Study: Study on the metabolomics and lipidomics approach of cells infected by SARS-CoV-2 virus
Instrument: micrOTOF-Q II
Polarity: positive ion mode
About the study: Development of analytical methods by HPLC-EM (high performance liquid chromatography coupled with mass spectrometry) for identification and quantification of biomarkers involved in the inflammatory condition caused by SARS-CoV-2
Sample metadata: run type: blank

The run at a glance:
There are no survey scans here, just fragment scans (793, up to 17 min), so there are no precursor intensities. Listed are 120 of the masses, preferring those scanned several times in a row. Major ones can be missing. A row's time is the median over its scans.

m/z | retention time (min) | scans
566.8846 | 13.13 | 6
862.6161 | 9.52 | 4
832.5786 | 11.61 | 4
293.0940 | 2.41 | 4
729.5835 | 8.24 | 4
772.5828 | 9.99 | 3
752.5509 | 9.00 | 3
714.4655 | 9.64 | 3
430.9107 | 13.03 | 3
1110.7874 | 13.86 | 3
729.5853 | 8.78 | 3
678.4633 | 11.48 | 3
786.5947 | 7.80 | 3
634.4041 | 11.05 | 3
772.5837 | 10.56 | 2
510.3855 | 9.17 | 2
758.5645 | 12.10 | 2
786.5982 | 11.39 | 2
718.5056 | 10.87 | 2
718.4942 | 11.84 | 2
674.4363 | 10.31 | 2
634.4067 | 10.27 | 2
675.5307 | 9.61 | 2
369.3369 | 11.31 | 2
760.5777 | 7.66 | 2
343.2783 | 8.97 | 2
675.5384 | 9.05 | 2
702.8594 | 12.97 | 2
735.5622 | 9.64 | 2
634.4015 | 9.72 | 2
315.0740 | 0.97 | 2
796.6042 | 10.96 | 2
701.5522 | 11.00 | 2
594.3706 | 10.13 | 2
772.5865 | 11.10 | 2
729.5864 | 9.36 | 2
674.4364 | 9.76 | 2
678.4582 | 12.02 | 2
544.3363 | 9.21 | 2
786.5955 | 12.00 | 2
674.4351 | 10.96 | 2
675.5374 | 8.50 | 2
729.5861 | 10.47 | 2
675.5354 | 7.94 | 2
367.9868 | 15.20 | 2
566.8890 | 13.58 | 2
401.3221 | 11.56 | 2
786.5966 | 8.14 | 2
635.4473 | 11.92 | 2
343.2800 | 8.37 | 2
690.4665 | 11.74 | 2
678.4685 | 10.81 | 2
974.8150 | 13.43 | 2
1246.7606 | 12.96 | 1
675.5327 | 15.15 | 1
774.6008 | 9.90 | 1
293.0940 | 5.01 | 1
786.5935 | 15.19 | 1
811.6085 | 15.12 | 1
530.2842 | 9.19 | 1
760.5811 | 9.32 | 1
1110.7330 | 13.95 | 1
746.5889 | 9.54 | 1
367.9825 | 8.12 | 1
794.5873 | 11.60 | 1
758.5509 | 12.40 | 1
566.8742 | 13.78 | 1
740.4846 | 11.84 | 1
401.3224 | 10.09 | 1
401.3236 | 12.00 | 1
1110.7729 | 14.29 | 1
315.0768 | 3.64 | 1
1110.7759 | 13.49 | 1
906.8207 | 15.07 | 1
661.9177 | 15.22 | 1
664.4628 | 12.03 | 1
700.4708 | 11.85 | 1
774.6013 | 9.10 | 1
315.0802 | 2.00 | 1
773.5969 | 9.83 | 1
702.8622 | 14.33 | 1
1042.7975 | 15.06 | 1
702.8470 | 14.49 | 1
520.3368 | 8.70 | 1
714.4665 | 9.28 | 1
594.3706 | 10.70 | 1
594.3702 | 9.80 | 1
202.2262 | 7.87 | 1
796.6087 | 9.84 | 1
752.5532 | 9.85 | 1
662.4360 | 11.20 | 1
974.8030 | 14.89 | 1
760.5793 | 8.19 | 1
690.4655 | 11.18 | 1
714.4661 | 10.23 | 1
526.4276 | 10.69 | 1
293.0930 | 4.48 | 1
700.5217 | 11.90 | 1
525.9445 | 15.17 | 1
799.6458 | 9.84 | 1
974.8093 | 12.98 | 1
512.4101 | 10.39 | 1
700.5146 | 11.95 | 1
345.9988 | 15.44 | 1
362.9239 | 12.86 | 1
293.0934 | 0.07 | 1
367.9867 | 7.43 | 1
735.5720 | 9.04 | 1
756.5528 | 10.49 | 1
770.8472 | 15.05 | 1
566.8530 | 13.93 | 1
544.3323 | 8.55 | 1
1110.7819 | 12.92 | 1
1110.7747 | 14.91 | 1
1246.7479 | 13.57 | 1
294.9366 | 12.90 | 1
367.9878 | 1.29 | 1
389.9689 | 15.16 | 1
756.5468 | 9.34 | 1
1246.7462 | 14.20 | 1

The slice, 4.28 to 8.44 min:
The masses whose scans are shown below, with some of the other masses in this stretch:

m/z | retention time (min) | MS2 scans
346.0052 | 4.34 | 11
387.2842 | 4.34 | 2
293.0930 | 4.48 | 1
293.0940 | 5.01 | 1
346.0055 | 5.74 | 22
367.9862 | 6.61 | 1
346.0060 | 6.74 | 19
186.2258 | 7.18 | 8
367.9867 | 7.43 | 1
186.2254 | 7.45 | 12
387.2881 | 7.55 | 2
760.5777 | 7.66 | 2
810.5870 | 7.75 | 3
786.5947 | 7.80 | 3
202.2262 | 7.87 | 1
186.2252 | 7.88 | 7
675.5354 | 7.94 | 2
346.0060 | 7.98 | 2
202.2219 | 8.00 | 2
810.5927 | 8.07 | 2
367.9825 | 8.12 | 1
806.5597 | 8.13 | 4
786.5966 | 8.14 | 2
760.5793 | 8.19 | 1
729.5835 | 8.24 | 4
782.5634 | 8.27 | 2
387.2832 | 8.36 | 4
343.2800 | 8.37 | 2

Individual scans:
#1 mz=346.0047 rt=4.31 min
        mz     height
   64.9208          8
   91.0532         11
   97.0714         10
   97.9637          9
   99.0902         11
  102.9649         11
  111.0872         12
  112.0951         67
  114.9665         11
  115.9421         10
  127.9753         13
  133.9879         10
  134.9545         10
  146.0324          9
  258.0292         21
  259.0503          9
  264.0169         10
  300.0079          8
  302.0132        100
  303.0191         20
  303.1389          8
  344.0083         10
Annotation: Fragments with one fitting formula: 99.0902 C5H11N2+, 91.0532 C7H7+.

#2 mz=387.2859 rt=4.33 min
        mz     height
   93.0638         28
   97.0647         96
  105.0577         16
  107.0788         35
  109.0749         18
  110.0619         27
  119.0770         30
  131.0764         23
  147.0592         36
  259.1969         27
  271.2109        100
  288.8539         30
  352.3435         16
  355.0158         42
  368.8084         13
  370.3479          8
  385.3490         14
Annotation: Fragments with one fitting formula: 109.0749 C6H9N2+, 97.0647 C6H9O+.

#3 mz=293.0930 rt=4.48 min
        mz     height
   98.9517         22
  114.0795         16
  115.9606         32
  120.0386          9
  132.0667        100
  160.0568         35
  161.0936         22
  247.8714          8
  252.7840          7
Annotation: Best ion formula, uncertain: C14H17N2O3S+.

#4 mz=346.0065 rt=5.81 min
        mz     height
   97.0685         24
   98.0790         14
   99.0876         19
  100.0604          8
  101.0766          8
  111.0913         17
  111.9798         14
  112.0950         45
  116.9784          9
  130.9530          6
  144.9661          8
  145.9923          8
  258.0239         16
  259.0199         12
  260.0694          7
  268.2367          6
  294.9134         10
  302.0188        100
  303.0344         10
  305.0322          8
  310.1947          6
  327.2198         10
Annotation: Losses from the precursor: CO2 to 302.0188. Fragments with one fitting formula: 111.0913 C6H11N2+.

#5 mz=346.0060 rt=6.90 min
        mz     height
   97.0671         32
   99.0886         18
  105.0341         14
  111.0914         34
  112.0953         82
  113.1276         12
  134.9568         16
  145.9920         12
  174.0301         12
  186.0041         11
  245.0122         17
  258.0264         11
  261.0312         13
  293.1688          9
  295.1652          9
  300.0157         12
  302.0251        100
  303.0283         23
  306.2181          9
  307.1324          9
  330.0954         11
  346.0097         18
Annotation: Fragments with one fitting formula: 111.0914 C6H11N2+.

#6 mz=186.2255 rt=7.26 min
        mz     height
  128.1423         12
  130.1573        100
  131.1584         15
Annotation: No confident match or formula.

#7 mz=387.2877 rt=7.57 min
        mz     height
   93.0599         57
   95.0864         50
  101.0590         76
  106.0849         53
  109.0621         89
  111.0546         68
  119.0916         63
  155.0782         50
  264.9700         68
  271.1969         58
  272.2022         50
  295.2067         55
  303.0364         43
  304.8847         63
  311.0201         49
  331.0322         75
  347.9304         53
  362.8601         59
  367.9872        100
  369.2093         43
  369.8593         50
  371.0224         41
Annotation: Fragments with one fitting formula: 111.0546 C5H7N2O+, 106.0849 C4H12NO2+.

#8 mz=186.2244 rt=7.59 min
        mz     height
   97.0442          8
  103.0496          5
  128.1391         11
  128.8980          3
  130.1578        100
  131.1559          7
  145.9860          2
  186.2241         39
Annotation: No annotation.

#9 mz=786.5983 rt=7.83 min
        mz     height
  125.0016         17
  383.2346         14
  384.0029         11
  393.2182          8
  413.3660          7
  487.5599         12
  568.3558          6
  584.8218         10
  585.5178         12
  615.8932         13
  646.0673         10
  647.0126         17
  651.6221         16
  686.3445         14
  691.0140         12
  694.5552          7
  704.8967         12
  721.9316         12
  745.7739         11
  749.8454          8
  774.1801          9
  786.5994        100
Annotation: Best ion formula, uncertain: C44H85NO8P+. This scan alone may not settle the call.

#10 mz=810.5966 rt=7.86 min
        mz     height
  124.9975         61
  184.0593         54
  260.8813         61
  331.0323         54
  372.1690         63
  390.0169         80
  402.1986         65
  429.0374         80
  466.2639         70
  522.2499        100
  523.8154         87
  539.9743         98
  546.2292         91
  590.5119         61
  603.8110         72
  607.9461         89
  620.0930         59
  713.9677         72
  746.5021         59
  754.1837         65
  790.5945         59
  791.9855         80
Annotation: Best ion formula, uncertain: C46H85NO8P+. Much of the strong signal is not assigned to this ion.

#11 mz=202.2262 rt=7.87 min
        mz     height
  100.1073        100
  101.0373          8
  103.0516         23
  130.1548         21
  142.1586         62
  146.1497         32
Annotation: Fragments with one fitting formula: 142.1586 C9H20N+.

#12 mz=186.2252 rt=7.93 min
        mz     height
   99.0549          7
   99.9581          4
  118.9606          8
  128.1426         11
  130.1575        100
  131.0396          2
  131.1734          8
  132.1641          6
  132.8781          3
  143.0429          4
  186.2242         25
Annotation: Unassigned.

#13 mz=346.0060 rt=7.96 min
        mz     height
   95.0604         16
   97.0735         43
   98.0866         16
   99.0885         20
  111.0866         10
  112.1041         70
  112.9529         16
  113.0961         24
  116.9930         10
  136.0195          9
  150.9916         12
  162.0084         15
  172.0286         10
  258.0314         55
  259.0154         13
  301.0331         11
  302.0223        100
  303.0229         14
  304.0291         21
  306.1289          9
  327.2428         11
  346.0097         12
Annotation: Fragments with one fitting formula: 113.0961 C7H13O+, 95.0604 C5H7N2+.

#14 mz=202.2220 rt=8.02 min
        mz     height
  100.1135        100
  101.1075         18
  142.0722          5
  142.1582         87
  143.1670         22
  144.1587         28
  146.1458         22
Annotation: Unassigned.

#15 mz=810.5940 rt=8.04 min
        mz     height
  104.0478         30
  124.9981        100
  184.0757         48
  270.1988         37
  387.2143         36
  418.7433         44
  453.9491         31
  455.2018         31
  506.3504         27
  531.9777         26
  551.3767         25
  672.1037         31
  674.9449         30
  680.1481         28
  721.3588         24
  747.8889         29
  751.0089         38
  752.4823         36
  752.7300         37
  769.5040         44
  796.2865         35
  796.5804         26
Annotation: Likely formula C46H84NO8P ([M+H]+, ion C46H85NO8P+).

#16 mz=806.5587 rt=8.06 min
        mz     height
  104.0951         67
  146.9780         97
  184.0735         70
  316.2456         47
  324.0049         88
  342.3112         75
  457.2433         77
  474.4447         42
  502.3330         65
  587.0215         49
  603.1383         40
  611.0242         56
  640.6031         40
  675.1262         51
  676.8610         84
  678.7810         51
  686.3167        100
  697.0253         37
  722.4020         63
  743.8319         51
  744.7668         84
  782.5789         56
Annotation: Best ion formula, uncertain: C46H81NO8P+. This scan alone may not settle the call. Much of the strong signal is not assigned to this ion.

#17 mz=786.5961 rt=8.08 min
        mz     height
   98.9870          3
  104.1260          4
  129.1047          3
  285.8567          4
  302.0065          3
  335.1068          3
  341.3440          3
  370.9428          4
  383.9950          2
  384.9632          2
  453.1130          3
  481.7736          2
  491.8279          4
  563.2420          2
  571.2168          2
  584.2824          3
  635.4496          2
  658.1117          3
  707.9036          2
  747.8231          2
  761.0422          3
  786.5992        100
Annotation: Best ion formula, uncertain: C44H85NO8P+. This scan alone may not settle the call.

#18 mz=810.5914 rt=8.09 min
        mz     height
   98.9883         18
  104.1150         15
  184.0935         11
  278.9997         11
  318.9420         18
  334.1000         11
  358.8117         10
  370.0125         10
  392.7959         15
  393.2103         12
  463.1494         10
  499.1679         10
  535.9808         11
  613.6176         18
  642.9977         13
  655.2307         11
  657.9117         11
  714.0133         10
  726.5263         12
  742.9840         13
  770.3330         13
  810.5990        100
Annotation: Best ion formula, uncertain: C46H85NO8P+. This scan alone may not settle the call.

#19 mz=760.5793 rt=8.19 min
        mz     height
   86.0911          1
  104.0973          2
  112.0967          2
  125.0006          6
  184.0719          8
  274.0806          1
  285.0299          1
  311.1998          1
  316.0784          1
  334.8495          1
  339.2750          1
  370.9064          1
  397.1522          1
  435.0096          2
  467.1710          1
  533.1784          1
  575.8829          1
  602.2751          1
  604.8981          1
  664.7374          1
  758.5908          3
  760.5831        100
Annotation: Fragments are those of a phosphatidylcholine. Mass fits PC 34:1, C42H82NO8P, as [M+H]+.
Peak formulas, by exact mass: 184.0719 C5H15NO4P+; 274.0806 C11H17NO5P+; 311.1998 C21H27O2+; 760.5831 C42H83NO8P+ (precursor)

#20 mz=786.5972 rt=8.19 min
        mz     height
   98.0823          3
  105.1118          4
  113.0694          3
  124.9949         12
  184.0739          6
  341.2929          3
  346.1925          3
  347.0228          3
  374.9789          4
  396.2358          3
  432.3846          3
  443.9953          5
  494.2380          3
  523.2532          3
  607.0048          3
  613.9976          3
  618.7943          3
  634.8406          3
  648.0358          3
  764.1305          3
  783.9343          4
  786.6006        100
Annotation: Best ion formula, uncertain: C44H85NO8P+.

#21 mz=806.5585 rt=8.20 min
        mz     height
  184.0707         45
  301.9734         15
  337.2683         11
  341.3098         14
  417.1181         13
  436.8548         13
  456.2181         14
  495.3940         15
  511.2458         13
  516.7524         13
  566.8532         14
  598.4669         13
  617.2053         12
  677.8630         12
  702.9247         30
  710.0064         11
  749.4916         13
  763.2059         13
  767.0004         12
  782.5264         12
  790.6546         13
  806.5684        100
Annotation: Fragments are those of a phosphatidylcholine. Mass fits PC 38:6, C46H80NO8P, as [M+H]+.
Peak formulas, by exact mass: 495.3940 C30H56O3P+; 511.2458 C26H40O8P+; 749.4916 C42H72NO8P+•; 806.5684 C46H81NO8P+ (precursor)

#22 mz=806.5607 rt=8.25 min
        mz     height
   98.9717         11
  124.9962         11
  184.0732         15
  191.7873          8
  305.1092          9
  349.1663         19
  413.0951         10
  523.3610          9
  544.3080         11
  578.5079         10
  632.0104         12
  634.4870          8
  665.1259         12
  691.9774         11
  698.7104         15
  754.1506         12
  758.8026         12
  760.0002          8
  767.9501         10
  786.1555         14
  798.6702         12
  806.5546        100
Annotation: Level 3: PC 38:6 | C46H80NO8P | [M+H]+.
Peak formulas, by exact mass: 184.0732 C5H15NO4P+; 349.1663 C22H23NO3+•; 578.5079 C36H68NO4+

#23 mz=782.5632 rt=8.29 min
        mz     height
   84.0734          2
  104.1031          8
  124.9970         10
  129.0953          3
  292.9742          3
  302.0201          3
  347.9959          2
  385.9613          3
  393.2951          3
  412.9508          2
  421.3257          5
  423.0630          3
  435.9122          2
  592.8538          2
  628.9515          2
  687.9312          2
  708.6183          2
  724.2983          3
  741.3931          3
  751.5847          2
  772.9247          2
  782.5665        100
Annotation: Best ion formula, uncertain: C44H81NO8P+.

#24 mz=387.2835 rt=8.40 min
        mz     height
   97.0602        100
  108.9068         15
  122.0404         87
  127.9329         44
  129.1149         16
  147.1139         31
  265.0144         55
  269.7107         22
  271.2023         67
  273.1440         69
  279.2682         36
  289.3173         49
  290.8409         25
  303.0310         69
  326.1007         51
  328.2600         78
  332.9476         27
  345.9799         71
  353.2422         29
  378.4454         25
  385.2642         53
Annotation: Best ion formula, uncertain: C25H39O3+. This scan alone may not settle the call.

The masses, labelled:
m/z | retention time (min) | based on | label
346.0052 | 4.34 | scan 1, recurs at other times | unknown (perhaps background, or a peak's tail)
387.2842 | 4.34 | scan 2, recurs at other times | unknown (perhaps background, or a peak's tail)
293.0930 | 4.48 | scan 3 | tentatively C14H17N2O3S+
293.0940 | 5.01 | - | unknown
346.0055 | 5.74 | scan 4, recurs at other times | unknown (perhaps background, or a peak's tail)
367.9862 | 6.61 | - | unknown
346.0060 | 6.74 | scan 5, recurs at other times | unknown (perhaps background, or a peak's tail)
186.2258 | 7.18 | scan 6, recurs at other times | unknown (perhaps background, or a peak's tail)
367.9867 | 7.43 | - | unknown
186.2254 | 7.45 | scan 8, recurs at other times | unknown (perhaps background, or a peak's tail)
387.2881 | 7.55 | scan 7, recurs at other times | unknown (perhaps background, or a peak's tail)
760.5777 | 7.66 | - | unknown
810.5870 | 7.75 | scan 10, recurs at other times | tentatively C46H85NO8P+ (the spectrum may be mixed) (perhaps background, or a peak's tail)
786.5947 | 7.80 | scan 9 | tentatively C44H85NO8P+
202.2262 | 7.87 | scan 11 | unknown
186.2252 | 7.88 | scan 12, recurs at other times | unknown (perhaps background, or a peak's tail)
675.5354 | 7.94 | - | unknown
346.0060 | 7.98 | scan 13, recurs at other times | unknown (perhaps background, or a peak's tail)
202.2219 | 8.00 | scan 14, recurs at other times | unknown (perhaps background, or a peak's tail)
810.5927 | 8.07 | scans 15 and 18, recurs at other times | probably C46H84NO8P [M+H]+ (perhaps background, or a peak's tail)
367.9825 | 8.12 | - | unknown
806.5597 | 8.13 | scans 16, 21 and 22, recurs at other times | PC 38:6, C46H80NO8P [M+H]+ (perhaps background, or a peak's tail)
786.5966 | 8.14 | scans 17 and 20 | tentatively C44H85NO8P+
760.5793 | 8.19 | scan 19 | PC 34:1, C42H82NO8P [M+H]+
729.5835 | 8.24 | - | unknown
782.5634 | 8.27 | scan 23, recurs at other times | tentatively C44H81NO8P+ (perhaps background, or a peak's tail)
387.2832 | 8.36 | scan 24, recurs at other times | tentatively C25H39O3+ (perhaps background, or a peak's tail)
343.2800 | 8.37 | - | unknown